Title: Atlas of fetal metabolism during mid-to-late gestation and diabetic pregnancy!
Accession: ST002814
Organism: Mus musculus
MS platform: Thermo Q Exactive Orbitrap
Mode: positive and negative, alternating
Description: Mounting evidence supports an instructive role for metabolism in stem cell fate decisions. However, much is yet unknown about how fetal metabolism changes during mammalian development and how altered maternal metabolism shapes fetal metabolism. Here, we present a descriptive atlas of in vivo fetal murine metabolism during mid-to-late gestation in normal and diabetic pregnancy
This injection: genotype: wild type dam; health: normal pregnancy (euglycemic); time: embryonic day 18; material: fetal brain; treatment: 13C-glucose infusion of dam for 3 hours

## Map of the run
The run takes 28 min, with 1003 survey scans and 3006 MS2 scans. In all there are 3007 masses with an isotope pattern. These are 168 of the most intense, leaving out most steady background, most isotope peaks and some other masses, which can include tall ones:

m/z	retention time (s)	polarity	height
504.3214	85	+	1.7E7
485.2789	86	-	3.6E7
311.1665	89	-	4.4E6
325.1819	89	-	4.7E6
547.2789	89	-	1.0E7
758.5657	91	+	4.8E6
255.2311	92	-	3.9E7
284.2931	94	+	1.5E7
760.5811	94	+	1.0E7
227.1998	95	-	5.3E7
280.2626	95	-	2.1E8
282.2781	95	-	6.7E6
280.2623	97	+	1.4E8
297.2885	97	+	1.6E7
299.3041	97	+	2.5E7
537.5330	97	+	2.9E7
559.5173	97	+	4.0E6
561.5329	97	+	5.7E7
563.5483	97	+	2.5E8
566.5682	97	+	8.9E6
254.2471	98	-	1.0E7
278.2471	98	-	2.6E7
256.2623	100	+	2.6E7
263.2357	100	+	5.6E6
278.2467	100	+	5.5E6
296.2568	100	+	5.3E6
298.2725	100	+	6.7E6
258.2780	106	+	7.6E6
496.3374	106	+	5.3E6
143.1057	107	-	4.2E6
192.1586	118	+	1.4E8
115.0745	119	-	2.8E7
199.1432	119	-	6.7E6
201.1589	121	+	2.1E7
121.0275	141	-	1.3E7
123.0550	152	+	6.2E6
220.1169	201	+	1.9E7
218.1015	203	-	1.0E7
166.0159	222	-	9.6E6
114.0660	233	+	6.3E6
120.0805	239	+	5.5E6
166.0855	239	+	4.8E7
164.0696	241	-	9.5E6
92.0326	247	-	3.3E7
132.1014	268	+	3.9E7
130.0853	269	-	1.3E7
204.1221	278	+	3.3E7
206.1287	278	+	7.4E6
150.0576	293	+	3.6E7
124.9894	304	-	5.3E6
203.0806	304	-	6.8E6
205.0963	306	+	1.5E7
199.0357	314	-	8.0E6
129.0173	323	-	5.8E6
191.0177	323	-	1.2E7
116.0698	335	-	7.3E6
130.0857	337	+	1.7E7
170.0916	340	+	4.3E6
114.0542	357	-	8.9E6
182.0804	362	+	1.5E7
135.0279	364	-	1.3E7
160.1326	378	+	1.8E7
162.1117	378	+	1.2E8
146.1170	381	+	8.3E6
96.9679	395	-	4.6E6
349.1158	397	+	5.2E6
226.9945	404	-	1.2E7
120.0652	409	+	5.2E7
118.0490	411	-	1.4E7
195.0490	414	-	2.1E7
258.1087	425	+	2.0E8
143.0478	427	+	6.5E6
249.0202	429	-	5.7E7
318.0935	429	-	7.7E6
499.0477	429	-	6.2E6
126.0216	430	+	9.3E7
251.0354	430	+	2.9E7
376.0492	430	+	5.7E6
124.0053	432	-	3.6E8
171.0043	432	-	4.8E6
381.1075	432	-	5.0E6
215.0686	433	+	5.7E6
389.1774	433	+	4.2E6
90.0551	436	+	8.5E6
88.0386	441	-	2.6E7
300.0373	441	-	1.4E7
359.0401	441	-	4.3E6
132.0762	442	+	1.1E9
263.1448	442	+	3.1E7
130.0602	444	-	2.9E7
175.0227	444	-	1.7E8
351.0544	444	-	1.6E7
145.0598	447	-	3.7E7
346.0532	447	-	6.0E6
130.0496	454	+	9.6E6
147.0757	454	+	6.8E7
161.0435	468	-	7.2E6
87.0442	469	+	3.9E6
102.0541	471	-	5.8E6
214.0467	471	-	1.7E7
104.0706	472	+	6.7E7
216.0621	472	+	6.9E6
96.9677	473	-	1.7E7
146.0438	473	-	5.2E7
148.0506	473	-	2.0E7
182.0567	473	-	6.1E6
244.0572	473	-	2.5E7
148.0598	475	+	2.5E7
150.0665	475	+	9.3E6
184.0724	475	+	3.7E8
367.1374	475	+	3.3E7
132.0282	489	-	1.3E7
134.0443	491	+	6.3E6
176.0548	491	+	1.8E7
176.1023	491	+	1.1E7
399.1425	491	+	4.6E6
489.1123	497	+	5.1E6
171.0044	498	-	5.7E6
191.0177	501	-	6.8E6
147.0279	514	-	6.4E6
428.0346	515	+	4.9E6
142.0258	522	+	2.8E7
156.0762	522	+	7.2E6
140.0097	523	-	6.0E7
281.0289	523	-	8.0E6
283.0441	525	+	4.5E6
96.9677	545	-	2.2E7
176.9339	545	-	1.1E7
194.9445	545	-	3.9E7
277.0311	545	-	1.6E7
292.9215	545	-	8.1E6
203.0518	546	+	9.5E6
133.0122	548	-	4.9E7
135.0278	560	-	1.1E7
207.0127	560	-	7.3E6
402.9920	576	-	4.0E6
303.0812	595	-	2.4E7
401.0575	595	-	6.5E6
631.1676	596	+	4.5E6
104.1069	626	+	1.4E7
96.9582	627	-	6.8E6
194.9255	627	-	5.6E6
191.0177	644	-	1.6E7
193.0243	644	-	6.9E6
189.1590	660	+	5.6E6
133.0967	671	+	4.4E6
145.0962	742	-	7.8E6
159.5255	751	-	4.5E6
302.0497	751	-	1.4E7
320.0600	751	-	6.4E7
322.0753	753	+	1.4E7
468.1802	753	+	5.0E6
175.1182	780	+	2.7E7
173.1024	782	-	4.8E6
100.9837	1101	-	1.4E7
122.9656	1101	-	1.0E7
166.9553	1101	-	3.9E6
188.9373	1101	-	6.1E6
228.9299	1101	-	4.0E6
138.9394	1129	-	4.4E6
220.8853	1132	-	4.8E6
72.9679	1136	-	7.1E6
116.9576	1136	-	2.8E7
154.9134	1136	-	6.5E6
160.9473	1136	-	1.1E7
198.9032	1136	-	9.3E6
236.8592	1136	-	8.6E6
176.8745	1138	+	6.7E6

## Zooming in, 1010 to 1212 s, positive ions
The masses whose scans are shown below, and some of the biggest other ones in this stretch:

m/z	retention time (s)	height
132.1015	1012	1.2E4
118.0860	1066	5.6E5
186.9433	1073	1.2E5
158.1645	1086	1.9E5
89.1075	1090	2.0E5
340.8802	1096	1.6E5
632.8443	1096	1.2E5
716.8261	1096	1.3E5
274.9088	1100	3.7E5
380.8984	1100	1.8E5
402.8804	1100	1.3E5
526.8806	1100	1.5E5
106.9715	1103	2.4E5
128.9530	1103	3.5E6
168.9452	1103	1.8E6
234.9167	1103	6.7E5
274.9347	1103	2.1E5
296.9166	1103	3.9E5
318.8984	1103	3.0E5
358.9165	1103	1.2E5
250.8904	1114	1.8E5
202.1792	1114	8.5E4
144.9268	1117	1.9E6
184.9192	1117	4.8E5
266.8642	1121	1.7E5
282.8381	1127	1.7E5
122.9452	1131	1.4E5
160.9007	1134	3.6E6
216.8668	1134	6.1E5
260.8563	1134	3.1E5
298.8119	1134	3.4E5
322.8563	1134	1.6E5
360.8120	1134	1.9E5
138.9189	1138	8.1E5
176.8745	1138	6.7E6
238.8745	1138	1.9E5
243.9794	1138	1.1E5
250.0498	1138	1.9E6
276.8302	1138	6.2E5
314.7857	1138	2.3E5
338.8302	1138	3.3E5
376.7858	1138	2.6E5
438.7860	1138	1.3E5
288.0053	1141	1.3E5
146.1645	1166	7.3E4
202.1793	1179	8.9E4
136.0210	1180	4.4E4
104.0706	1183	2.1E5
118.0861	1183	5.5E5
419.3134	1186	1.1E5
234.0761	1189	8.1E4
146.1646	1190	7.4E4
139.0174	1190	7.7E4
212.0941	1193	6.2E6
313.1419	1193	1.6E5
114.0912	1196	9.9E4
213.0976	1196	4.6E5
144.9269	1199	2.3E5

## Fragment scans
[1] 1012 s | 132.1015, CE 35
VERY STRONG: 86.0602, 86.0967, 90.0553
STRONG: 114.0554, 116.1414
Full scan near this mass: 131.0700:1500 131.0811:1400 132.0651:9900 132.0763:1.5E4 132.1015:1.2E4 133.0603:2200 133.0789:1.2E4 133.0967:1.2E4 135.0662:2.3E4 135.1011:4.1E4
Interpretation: C6H14NO2+; most likely C6H13NO2 as [M+H]+. No structure assigned. Estimated probability 0.91.
Peaks:
- 86.0602: C4H8NO+ (C2H6O lost)
- 86.0967: C5H12N+ (CH2O2 lost)
- 90.0553: C3H8NO2+ (C3H6 lost)
Structure candidates for C6H13NO2 [M+H]+, most likely first:
- 2-(propan-2-ylamino)propanoic acid, CC(C)NC(C)C(=O)O: 0.09
- 2-(propylamino)propanoic acid, CCCNC(C)C(=O)O: 0.03
- other: 0.88

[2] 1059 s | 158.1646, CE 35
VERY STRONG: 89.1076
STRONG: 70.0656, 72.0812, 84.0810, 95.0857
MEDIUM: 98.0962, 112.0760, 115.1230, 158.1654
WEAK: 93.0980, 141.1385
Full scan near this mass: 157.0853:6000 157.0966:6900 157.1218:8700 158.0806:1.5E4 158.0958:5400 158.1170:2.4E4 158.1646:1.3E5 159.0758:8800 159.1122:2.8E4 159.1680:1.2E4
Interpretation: C8H20N3+; most likely C8H19N3 as [M+H]+. No structure assigned. Estimated probability 0.95. Class: Organonitrogen compounds.
Peaks:
- 70.0656: C4H8N+ (C4H12N2 lost)
- 72.0812: C4H10N+ (C4H10N2 lost)
- 84.0810: C5H10N+ (C3H10N2 lost)
- 89.1076: C4H13N2+ (C4H7N lost)
- 98.0962: C6H12N+ (C2H8N2 lost)
- 115.1230: C6H15N2+ (C2H5N lost)
- 141.1385: C8H17N2+ (NH3 lost)
- 158.1654: precursor
Structure candidates for C8H19N3 [M+H]+, most likely first:
- NCC=CCNCCCCN (in silico): 0.15
- CNCCCNCC=CCN (in silico): 0.03
- other: 0.82

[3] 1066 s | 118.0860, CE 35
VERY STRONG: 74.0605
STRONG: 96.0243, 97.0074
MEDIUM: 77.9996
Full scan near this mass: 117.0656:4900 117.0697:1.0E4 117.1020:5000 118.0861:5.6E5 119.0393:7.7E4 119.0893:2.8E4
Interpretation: Best ion formula, uncertain: C5H12NO2+. This scan alone may not settle the call. Estimated probability 0.90.
Peaks:
- 74.0605: C3H8NO+ (C2H4O lost)

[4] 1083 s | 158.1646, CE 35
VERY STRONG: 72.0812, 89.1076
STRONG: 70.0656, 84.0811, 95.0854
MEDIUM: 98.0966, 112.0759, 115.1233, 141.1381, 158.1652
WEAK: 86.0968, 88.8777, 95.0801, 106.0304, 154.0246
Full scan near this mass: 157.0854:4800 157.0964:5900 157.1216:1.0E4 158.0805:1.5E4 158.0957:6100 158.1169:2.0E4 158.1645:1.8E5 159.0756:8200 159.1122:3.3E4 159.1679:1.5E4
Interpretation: C8H20N3+; most likely C8H19N3 as [M+H]+. No structure assigned. Estimated probability 0.95. Class: Organonitrogen compounds.
Peaks:
- 70.0656: C4H8N+ (C4H12N2 lost)
- 72.0812: C4H10N+ (C4H10N2 lost)
- 84.0811: C5H10N+ (C3H10N2 lost)
- 86.0968: C5H12N+ (C3H8N2 lost)
- 89.1076: C4H13N2+ (C4H7N lost)
- 98.0966: C6H12N+ (C2H8N2 lost)
- 115.1233: C6H15N2+ (C2H5N lost)
- 141.1381: C8H17N2+ (NH3 lost)
- 158.1652: precursor
Structure candidates for C8H19N3 [M+H]+, most likely first:
- NCC=CCNCCCCN (in silico): 0.15
- CNCCCNCC=CCN (in silico): 0.03
- other: 0.82

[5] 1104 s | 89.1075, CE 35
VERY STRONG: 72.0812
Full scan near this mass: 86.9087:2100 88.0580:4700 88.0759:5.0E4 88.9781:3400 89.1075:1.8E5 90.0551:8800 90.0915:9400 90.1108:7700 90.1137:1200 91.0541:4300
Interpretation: The ion is C4H13N2+. Estimated probability 1.00. Class: Organonitrogen compounds. Possibly formed in the source.
Peaks:
- 72.0812: C4H10N+ (NH3 lost)

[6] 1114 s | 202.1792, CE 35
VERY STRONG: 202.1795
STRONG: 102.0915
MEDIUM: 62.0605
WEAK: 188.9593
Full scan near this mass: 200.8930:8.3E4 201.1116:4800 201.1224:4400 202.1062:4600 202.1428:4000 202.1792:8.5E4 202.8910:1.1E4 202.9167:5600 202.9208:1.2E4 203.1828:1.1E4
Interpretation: The ion is C11H24NO2+. Estimated probability 0.99.
Peaks:
- 62.0605: C2H8NO+
- 102.0915: C5H12NO+
- 202.1795: precursor
Structure candidates for C11H23NO2 [M+H]+, most likely first:
- 4-Hydroxy-1-(2-hydroxyethyl)-2,2,6,6-tetramethylpiperidine, CC1(C)CC(O)CC(C)(C)N1CCO: 0.46
- other: 0.54

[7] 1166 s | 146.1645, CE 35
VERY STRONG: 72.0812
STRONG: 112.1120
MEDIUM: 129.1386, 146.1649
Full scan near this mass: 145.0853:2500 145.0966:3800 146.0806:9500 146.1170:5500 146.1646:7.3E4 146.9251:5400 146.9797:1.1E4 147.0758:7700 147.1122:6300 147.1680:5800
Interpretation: [M+H]+ of C7H19N3: spermidine, NCCCCNCCCN, or an isomer much like it. Estimated probability 0.91. Class: Organonitrogen compounds.
Peaks:
- 72.0812: C4H10N+ (C3H10N2 lost)
- 129.1386: C7H17N2+ (NH3 lost)
- 146.1649: precursor
Structure candidates for C7H19N3 [M+H]+, most likely first:
- spermidine, NCCCCNCCCN: 0.45
- other: 0.55

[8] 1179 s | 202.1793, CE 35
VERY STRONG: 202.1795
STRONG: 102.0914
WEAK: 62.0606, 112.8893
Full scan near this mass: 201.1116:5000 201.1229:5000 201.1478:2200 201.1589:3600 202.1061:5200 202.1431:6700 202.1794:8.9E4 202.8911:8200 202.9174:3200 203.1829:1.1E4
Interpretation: The ion is C11H24NO2+. Estimated probability 0.98.
Peaks:
- 62.0606: C2H8NO+
- 102.0914: C5H12NO+
- 202.1795: precursor
Structure candidates for C11H23NO2 [M+H]+, most likely first:
- 4-Hydroxy-1-(2-hydroxyethyl)-2,2,6,6-tetramethylpiperidine, CC1(C)CC(O)CC(C)(C)N1CCO: 0.24
- other: 0.76

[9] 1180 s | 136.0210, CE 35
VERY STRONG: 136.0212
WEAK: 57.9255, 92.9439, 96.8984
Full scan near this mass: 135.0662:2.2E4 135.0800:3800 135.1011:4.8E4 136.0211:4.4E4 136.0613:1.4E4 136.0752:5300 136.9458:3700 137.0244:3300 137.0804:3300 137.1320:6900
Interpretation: Best ion formula, uncertain: C7H6NS+. This scan alone may not settle the call.

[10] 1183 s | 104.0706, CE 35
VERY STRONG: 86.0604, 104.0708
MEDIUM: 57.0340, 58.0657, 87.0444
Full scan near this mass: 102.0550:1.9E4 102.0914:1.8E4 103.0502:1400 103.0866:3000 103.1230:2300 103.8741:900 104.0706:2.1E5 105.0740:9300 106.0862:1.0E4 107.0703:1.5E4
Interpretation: [M+H]+ of C4H9NO2; best candidate, uncertain: 3-aminoisobutanoic acid, CC(CN)C(=O)O. Estimated probability 0.62.
Peaks:
- 57.0340: C3H5O+ (CH5NO lost)
- 58.0657: C3H8N+ (CH2O2 lost)
- 86.0604: C4H8NO+ (H2O lost)
- 87.0444: C4H7O2+ (NH3 lost)
- 104.0708: precursor
Structure candidates for C4H9NO2 [M+H]+, most likely first:
- 3-aminoisobutanoic acid, CC(CN)C(=O)O: 0.62
- other: 0.38

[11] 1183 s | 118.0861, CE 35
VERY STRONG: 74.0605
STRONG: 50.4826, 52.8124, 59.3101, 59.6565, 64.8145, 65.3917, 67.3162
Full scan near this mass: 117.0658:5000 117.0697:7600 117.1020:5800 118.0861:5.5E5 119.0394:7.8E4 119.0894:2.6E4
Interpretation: The ion is C5H12NO2+. This scan alone may not settle the call. Much of the strong signal is not assigned to this ion.

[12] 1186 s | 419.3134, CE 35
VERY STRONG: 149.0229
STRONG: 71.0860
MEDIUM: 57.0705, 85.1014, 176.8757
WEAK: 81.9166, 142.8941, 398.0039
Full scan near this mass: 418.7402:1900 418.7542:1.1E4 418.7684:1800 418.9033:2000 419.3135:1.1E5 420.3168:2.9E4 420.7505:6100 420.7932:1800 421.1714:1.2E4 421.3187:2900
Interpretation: C26H43O4+; most likely C26H42O4 as [M+H]+. No structure assigned. Estimated probability 0.97.
Peaks:
- 57.0705: C4H9+
- 71.0860: C5H11+
- 85.1014: C6H13+
- 149.0229: C8H5O3+

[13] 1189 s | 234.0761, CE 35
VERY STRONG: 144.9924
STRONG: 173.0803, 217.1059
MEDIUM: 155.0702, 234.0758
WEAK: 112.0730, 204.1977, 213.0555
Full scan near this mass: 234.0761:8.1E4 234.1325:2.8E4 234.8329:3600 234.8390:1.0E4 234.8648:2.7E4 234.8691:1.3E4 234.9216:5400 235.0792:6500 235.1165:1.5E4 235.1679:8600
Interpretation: The ion is C7H17NNaO4S+. This ion alone may not settle the call.

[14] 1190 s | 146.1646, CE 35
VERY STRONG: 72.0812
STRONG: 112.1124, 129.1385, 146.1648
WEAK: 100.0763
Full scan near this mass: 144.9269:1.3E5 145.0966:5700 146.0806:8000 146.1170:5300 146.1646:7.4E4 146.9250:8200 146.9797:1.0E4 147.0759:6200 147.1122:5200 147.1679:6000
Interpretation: Likely spermidine, NCCCCNCCCN or a close isomer (C7H19N3, [M+H]+). Estimated probability 0.70. Class: Organonitrogen compounds.
Peaks:
- 72.0812: C4H10N+ (C3H10N2 lost)
- 129.1385: C7H17N2+ (NH3 lost)
- 146.1648: precursor
Structure candidates for C7H19N3 [M+H]+, most likely first:
- spermidine, NCCCCNCCCN: 0.39
- other: 0.61

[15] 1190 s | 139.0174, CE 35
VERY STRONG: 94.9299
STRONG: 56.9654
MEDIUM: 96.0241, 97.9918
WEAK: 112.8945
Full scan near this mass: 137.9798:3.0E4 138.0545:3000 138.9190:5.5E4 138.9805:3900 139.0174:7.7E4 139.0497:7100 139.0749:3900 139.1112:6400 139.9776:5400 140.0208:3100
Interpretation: Likely inorganic or metal-containing ion. Estimated probability 0.80. The spectrum may be mixed.

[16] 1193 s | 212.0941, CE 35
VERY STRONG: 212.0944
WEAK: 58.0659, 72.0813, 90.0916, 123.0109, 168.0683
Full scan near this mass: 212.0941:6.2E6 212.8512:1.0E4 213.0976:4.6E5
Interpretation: The ion is C7H18NO4S+. Estimated probability 1.00.
Peaks:
- 58.0659: C3H8N+
- 72.0813: C4H10N+
- 90.0916: C4H12NO+
- 123.0109: C3H7O3S+ (C4H11NO lost)
- 168.0683: C5H14NO3S+ (C2H4O lost)
- 212.0944: precursor

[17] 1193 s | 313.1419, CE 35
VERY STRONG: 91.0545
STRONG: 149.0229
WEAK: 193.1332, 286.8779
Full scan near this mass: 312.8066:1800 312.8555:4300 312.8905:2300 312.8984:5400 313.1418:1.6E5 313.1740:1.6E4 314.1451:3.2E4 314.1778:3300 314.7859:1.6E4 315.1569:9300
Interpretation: Likely Benzyl butyl phthalate, CCCCOC(=O)c1ccccc1C(=O)OCc1ccccc1 or a close isomer (C19H20O4, [M+H]+). Estimated probability 0.86. Class: Benzene and substituted derivatives.
Peaks:
- 91.0545: C7H7+
- 149.0229: C8H5O3+

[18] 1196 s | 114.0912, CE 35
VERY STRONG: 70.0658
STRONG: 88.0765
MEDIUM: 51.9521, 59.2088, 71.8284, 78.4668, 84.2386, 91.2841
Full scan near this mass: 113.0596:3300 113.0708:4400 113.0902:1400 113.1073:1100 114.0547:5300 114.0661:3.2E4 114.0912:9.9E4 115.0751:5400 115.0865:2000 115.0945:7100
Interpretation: The ion is C6H12NO+. Estimated probability 0.92.
Peaks:
- 70.0658: C4H8N+ (C2H4O lost)
- 88.0765: C4H10NO+ (C2H2 lost)
Structure candidates for C6H11NO [M+H]+, most likely first:
- 2,4,5-trimethyl-2,5-dihydro-1,3-oxazole, CC1=NC(C)OC1C: 0.14
- other: 0.86

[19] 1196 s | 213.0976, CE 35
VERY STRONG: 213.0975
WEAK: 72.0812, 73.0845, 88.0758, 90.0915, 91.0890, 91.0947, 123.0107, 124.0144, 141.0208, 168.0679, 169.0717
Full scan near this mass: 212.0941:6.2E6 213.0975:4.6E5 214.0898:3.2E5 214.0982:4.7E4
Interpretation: The ion is C7H18NO4S+. What was isolated is the M+1 isotope of that ion. Estimated probability 0.98.

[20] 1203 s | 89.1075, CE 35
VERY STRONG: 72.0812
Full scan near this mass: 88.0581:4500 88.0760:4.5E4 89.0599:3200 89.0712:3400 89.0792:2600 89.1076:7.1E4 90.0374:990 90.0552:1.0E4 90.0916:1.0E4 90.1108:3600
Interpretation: Likely Putrescine, NCCCCN (C4H12N2, [M+H]+). Estimated probability 0.90. Class: Organonitrogen compounds.
Peaks:
- 72.0812: C4H10N+ (NH3 lost)
Structure candidates for C4H12N2 [M+H]+, most likely first:
- Putrescine, NCCCCN: 0.90
- other: 0.10

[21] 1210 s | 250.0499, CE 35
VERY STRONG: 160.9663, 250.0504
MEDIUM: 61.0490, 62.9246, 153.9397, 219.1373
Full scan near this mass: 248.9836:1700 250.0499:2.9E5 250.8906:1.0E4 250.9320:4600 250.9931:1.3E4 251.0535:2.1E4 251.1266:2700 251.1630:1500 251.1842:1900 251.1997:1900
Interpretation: Likely inorganic or metal-containing ion. Estimated probability 0.65.

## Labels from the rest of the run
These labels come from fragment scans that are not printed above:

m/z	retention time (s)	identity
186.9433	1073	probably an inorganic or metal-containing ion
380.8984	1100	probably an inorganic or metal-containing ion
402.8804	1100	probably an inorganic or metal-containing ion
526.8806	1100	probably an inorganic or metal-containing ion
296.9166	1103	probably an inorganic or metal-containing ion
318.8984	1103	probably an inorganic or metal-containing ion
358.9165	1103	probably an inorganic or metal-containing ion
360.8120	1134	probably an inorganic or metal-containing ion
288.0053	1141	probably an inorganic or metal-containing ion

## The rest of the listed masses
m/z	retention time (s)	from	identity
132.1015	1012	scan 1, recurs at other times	probably C6H13NO2 [M+H]+ (perhaps background, or a peak's tail)
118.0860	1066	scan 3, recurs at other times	tentatively C5H12NO2+ (perhaps background, or a peak's tail)
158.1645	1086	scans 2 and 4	probably C8H19N3 [M+H]+
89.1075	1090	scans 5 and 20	likely Putrescine, C4H12N2 [M+H]+
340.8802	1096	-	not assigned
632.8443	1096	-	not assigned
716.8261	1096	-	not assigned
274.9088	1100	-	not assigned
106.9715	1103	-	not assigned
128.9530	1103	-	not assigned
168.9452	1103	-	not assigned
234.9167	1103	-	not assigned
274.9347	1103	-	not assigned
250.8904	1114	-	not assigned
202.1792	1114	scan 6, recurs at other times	C11H24NO2+ (perhaps background, or a peak's tail)
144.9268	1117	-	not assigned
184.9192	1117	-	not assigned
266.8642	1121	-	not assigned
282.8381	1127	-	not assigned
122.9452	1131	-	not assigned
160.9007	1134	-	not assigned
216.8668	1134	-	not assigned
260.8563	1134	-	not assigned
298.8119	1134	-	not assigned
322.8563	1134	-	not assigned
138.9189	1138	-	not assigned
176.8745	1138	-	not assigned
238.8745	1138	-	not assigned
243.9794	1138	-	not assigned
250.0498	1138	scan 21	probably an inorganic or metal-containing ion
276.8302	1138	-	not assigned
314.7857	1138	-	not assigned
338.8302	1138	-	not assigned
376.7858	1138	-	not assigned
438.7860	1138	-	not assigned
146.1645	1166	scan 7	spermidine or an isomer, C7H19N3 [M+H]+
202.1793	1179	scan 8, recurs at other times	C11H24NO2+ (perhaps background, or a peak's tail)
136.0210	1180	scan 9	tentatively C7H6NS+
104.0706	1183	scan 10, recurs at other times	tentatively 3-aminoisobutanoic acid, C4H9NO2 [M+H]+ (perhaps background, or a peak's tail)
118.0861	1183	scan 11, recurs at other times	probably C5H12NO2+ (the spectrum may be mixed) (perhaps background, or a peak's tail)
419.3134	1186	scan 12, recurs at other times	probably C26H42O4 [M+H]+ (perhaps background, or a peak's tail)
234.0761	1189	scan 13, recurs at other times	probably C7H17NNaO4S+ (perhaps background, or a peak's tail)
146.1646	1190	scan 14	likely spermidine or an isomer, C7H19N3 [M+H]+
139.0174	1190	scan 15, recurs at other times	probably an inorganic or metal-containing ion (perhaps background, or a peak's tail)
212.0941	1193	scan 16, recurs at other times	C7H18NO4S+ (perhaps background, or a peak's tail)
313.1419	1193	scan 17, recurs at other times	likely Benzyl butyl phthalate or an isomer, C19H20O4 [M+H]+, usually a lab contaminant (perhaps background, or a peak's tail)
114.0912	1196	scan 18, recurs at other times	C6H12NO+ (perhaps background, or a peak's tail)
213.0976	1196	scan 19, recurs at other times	perhaps an isotope peak of C7H18NO4S+ (perhaps background, or a peak's tail)
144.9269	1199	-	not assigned